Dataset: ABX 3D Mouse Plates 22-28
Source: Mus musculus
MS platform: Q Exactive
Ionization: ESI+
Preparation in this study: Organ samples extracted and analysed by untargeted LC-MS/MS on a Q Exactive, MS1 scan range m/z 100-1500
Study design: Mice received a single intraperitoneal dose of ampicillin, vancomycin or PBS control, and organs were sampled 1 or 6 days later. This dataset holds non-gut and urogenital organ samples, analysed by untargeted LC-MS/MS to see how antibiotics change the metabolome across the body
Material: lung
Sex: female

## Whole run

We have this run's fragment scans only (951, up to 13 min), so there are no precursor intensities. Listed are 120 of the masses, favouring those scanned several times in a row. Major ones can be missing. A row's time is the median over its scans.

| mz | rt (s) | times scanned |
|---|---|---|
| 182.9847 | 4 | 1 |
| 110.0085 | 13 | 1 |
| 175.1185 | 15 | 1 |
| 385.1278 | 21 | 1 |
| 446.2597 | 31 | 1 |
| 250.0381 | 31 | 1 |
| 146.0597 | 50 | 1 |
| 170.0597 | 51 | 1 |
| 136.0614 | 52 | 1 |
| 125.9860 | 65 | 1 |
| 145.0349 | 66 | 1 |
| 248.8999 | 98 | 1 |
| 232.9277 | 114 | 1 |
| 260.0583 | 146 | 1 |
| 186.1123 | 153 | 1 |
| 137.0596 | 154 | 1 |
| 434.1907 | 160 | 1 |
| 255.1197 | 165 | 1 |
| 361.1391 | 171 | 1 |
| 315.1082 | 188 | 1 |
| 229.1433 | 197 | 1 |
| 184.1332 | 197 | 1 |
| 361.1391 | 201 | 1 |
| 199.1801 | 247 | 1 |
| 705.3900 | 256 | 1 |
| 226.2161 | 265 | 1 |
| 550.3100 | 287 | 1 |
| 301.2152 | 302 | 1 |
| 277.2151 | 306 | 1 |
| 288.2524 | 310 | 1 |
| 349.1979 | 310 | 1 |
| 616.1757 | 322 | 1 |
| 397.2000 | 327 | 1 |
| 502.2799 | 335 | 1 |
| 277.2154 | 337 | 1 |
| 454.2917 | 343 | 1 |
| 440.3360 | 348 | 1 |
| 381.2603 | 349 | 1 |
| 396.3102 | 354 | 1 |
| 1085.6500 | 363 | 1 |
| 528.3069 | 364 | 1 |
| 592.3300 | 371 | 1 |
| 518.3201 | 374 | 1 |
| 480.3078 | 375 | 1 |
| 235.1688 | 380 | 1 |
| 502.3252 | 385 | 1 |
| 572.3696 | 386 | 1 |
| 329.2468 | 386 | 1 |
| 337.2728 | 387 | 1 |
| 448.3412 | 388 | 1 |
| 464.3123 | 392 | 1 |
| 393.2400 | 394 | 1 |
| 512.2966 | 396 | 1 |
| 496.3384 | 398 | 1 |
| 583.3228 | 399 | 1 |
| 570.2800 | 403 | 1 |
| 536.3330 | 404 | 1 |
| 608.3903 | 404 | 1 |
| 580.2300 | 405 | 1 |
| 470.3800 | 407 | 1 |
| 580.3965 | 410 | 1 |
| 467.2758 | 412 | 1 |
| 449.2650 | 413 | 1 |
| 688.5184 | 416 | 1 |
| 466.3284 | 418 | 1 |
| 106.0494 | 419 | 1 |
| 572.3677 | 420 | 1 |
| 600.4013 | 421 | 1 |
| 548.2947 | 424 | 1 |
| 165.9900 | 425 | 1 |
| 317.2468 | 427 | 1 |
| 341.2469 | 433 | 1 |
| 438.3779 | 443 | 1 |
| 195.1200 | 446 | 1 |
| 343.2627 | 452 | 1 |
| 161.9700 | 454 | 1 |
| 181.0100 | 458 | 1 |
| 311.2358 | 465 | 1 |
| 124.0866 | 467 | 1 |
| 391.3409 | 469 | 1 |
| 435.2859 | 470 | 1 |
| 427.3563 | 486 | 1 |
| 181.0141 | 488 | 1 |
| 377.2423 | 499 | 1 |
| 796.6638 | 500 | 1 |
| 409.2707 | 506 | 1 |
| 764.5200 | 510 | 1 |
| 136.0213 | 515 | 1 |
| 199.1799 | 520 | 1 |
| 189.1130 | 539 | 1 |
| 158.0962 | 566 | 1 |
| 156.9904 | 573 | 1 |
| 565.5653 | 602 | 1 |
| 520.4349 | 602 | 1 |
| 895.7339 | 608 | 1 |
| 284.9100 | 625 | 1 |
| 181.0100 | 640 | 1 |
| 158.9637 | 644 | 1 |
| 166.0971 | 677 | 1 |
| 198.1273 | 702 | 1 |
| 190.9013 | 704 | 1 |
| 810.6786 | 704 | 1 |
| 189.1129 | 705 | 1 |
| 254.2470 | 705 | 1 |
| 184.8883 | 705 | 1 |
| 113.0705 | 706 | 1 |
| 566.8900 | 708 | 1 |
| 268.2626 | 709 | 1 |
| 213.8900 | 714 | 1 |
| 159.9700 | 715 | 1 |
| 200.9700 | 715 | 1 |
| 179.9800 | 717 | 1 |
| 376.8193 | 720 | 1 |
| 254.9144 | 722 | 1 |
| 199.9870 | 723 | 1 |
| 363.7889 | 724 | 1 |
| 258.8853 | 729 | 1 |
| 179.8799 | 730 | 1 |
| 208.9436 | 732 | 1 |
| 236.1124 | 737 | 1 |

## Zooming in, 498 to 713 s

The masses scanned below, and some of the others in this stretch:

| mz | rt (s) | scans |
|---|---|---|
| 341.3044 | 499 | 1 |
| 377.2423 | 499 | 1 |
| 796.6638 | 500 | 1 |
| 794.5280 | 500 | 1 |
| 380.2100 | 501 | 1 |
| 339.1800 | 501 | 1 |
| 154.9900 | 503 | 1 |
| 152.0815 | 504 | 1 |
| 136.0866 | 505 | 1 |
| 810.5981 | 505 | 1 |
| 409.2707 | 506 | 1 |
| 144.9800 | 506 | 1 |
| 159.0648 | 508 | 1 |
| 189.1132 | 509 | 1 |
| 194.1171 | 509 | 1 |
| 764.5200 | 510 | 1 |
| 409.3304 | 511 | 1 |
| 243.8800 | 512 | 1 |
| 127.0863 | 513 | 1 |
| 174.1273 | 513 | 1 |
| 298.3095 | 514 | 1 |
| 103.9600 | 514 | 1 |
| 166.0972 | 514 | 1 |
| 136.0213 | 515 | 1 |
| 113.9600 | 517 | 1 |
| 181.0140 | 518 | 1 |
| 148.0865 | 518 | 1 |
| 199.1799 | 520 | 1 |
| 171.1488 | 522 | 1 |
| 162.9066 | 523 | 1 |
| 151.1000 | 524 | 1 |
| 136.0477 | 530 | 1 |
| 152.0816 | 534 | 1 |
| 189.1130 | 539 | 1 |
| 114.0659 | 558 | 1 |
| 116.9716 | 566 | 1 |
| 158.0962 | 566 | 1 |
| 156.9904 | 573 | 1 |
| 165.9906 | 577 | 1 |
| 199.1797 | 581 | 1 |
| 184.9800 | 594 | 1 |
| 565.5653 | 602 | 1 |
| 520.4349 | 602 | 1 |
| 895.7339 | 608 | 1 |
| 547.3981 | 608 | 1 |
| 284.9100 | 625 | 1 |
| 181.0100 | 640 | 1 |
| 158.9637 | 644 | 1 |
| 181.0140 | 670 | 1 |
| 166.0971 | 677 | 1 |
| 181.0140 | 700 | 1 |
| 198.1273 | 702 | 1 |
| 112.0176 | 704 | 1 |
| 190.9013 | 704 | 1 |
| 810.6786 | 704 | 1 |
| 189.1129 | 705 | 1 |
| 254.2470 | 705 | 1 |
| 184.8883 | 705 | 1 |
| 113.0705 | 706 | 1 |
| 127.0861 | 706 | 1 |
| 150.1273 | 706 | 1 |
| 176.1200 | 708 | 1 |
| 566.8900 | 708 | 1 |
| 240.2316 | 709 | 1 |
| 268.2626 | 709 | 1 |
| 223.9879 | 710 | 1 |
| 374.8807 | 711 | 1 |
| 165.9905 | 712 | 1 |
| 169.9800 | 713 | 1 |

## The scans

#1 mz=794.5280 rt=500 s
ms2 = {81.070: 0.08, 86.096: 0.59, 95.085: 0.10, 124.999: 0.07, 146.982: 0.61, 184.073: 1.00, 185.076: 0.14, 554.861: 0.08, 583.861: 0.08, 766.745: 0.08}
Ion formula probably C42H78NNaO9P+.
Peak formulas, by exact mass: 81.070 C6H9+ | 86.096 C5H12N+ | 95.085 C7H11+ | 146.982 C2H5NaO4P+

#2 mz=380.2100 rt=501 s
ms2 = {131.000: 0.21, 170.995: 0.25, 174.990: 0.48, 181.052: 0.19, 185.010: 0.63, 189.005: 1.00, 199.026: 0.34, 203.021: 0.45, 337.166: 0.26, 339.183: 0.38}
Reads as metal adduct ion.

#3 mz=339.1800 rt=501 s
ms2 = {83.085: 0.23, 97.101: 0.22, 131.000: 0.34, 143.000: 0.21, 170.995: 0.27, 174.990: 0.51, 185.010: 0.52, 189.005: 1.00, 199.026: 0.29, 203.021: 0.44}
By mass alone: 97.101 C7H13+, 83.085 C6H11+.

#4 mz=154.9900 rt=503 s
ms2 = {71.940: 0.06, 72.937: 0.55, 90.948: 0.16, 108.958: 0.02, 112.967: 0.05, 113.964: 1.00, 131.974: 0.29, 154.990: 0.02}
Reads as inorganic or metal-containing ion.

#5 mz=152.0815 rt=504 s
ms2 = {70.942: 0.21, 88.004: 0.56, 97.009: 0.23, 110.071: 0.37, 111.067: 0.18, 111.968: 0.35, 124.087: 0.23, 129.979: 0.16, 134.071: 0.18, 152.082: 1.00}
Ion formula probably C7H10N3O+.

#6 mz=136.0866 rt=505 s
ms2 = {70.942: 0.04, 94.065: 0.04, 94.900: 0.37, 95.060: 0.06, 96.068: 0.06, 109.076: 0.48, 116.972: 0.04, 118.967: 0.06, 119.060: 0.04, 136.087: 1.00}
The ion is C7H10N3+. A better scan would help confirm this.
Peak formulas, by exact mass: 94.065 C6H8N+ (loss of CH2N2) | 95.060 C5H7N2+ (loss of C2H3N) | 109.076 C6H9N2+ (loss of HCN) | 119.060 C7H7N2+ (loss of NH3) | 136.087 C7H10N3+ precursor

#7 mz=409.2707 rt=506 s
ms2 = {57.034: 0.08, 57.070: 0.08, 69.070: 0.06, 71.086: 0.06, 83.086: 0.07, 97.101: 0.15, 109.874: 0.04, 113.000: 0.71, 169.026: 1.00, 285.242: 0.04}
C20H42O6P+; most likely C20H41O6P as [M+H]+. No structure assigned.
Candidates for C20H41O6P [M+H]+, with the chance of each: CCCCCCCCCCCCCCCC1OCC(COP(=O)(O)OC)O1 (in silico) (19%) | none of these (81%)
Peak formulas, by exact mass: 57.034 C3H5O+ | 57.070 C4H9+ | 69.070 C5H9+ | 71.086 C5H11+ | 83.086 C6H11+ | 97.101 C7H13+ | 113.000 CH6O4P+ | 169.026 C4H10O5P+

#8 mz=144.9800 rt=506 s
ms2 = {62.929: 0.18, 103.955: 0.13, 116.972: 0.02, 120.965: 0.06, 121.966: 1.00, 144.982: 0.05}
Reads as inorganic or metal-containing ion.

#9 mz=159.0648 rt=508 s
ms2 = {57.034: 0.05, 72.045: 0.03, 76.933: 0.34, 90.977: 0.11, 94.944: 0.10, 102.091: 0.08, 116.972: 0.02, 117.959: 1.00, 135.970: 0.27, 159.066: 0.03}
Reads as inorganic or metal-containing ion.

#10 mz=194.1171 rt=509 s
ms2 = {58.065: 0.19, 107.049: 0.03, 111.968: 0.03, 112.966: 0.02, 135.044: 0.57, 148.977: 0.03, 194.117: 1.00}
[M]+ of C11H16NO2; best candidate, uncertain: (4-carboxyphenyl)methyl-trimethylazanium, C[N+](C)(C)Cc1ccc(C(=O)O)cc1.
Candidates for C11H16NO2 [M]+, with the chance of each: (4-carboxyphenyl)methyl-trimethylazanium, C[N+](C)(C)Cc1ccc(C(=O)O)cc1 (58%) | (3-carboxyphenyl)methyl-trimethylazanium, C[N+](C)(C)Cc1cccc(C(=O)O)c1 (6%) | none of these (36%)
Peak formulas, by exact mass: 58.065 C3H8N+ | 107.049 C7H7O+ (loss of C4H9NO) | 135.044 C8H7O2+ (loss of C3H9N) | 194.117 C11H16NO2+ precursor

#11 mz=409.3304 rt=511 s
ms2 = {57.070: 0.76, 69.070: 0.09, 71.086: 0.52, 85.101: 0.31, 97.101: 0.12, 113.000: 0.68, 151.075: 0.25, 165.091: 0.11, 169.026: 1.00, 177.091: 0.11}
Ion formula probably C25H45O4+. Another ion of the same compound would help confirm this.
Peak formulas, by exact mass: 57.070 C4H9+ | 69.070 C5H9+ | 71.086 C5H11+ | 85.101 C6H13+ | 97.101 C7H13+ | 151.075 C9H11O2+ | 165.091 C10H13O2+ | 177.091 C11H13O2+

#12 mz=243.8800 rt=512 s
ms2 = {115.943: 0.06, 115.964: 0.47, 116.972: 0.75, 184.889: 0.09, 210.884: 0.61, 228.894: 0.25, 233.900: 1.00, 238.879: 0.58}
Reads as inorganic or metal-containing ion.

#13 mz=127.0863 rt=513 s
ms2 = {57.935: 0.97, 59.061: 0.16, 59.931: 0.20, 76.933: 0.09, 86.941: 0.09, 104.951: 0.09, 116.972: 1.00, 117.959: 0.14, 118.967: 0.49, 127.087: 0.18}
C6H11N2O+; most likely C6H10N2O as [M+H]+. No structure assigned. Some main peaks are unassigned, so the spectrum may be mixed.

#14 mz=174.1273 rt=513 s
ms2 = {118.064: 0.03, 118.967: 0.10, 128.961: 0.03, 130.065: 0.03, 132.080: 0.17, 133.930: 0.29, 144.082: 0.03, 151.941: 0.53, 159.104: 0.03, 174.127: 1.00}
C12H16N+; most likely C12H15N as [M+H]+. No structure assigned.

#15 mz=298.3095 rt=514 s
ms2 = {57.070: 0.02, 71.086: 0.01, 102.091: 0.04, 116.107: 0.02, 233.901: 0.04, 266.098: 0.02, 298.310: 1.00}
C19H40NO+; most likely C19H39NO as [M+H]+. No structure assigned.
Peak formulas, by exact mass: 57.070 C4H9+ | 71.086 C5H11+ | 102.091 C5H12NO+ | 116.107 C6H14NO+ | 298.310 C19H40NO+ precursor

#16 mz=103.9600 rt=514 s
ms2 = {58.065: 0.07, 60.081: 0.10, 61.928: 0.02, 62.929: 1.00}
Reads as inorganic or metal-containing ion. A better scan would help confirm this.

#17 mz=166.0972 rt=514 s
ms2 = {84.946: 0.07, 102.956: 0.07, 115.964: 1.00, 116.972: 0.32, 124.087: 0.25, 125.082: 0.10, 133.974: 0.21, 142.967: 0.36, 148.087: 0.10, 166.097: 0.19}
Ion formula probably C8H12N3O+. A better scan would help confirm this. Some main peaks are unassigned, so the spectrum may be mixed.

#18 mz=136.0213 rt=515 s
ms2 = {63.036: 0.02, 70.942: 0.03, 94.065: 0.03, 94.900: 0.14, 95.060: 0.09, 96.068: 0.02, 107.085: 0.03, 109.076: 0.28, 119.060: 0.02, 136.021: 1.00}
No annotation.

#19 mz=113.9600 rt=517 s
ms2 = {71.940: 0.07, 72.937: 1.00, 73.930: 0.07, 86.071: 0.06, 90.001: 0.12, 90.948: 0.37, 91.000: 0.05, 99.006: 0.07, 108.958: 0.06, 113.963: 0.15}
Reads as inorganic or metal-containing ion.

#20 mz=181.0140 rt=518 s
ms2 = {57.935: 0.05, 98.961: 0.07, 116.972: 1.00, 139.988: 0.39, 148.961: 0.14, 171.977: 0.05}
Reads as inorganic or metal-containing ion.

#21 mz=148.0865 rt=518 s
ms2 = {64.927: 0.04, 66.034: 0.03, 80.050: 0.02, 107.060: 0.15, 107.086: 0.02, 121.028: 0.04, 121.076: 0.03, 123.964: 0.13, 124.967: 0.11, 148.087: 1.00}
The ion is C8H10N3+.

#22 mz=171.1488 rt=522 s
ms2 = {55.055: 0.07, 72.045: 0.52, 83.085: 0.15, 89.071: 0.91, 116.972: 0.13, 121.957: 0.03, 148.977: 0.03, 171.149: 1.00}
C9H19N2O+; most likely C9H18N2O as [M+H]+. No structure assigned.
Candidates for C9H18N2O [M+H]+, with the chance of each: 3-Cyclohexyl-1,1-dimethylurea, CN(C)C(=O)NC1CCCCC1 (19%) | none of these (81%)
Peak formulas, by exact mass: 55.055 C4H7+ | 72.045 C3H6NO+ (loss of C6H13N) | 83.085 C6H11+ (loss of C3H8N2O) | 89.071 C3H9N2O+ (loss of C6H10) | 171.149 C9H19N2O+ precursor

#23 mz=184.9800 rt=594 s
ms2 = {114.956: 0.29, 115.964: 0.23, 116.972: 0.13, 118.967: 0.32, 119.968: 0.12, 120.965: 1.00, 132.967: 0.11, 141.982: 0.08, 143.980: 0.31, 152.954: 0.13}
Reads as inorganic or metal-containing ion.

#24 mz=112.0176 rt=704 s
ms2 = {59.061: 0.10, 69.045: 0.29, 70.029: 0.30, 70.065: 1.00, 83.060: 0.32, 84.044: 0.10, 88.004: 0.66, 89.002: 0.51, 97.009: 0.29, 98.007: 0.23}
Unknown.

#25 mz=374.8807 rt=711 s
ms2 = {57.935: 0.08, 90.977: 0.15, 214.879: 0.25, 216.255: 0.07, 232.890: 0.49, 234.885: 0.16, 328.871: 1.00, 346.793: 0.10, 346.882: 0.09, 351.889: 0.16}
Reads as inorganic or metal-containing ion.

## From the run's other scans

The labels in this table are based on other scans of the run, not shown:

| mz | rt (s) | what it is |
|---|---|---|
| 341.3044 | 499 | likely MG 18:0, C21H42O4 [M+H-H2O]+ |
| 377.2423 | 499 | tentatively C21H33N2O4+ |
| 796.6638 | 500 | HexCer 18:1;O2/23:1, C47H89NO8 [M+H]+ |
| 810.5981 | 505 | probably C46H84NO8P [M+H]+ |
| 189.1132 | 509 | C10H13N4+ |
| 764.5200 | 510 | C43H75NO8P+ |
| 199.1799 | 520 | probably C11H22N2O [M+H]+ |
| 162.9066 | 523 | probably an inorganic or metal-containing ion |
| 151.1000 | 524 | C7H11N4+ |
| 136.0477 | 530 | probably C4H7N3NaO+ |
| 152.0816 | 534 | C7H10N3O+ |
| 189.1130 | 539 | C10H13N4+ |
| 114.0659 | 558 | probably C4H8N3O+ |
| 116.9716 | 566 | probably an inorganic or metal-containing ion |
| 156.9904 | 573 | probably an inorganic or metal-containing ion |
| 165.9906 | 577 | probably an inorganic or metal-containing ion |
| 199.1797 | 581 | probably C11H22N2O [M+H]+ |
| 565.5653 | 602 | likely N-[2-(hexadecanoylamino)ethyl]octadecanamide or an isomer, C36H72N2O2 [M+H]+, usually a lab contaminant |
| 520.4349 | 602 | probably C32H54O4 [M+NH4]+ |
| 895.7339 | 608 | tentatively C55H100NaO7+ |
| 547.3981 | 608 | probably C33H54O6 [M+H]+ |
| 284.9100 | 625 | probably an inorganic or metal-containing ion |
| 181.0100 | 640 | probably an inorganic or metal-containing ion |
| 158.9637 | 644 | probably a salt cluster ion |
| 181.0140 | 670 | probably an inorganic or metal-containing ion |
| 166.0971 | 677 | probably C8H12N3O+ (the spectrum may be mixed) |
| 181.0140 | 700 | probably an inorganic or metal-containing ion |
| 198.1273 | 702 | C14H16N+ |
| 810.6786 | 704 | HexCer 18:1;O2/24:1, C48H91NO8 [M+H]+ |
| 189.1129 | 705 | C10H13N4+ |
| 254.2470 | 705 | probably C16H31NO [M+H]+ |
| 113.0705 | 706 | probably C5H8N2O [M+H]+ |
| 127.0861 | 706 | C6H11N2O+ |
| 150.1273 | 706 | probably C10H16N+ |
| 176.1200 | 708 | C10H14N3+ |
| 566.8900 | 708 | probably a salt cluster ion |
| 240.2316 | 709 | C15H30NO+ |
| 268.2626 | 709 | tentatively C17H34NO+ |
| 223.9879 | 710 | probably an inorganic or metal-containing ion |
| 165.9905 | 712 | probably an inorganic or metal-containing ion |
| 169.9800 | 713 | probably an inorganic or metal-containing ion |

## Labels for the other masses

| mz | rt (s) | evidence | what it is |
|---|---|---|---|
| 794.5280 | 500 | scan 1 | tentatively C42H78NNaO9P+ |
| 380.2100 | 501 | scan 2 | probably a metal adduct ion |
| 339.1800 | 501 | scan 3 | unknown |
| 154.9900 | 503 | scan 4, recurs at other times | probably an inorganic or metal-containing ion (perhaps background, or a peak's tail) |
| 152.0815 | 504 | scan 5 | tentatively C7H10N3O+ |
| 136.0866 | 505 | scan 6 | probably C7H10N3+ |
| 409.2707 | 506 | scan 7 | probably C20H41O6P [M+H]+ |
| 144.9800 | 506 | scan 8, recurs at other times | probably an inorganic or metal-containing ion (perhaps background, or a peak's tail) |
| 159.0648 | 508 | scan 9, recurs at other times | probably an inorganic or metal-containing ion (perhaps background, or a peak's tail) |
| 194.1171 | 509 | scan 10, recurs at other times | tentatively (4-carboxyphenyl)methyl-trimethylazanium, C11H16NO2 [M]+, usually a lab contaminant (perhaps background, or a peak's tail) |
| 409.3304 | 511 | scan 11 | tentatively C25H45O4+ |
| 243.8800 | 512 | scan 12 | probably an inorganic or metal-containing ion |
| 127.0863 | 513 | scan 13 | probably C6H10N2O [M+H]+ (the spectrum may be mixed) |
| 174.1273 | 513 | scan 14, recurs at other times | probably C12H15N [M+H]+ (perhaps background, or a peak's tail) |
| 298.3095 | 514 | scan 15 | probably C19H39NO [M+H]+ |
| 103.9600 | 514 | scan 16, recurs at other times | probably an inorganic or metal-containing ion (perhaps background, or a peak's tail) |
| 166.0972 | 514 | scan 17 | tentatively C8H12N3O+ (the spectrum may be mixed) |
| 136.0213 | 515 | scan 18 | unknown |
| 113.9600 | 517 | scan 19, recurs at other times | probably an inorganic or metal-containing ion (perhaps background, or a peak's tail) |
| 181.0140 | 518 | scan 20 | probably an inorganic or metal-containing ion |
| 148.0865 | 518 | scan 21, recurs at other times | probably C8H10N3+ (perhaps background, or a peak's tail) |
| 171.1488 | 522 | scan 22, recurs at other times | probably C9H18N2O [M+H]+ (perhaps background, or a peak's tail) |
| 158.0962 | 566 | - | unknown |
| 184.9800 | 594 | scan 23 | probably an inorganic or metal-containing ion |
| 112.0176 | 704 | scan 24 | unknown |
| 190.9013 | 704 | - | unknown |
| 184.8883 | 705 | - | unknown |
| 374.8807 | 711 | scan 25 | probably an inorganic or metal-containing ion |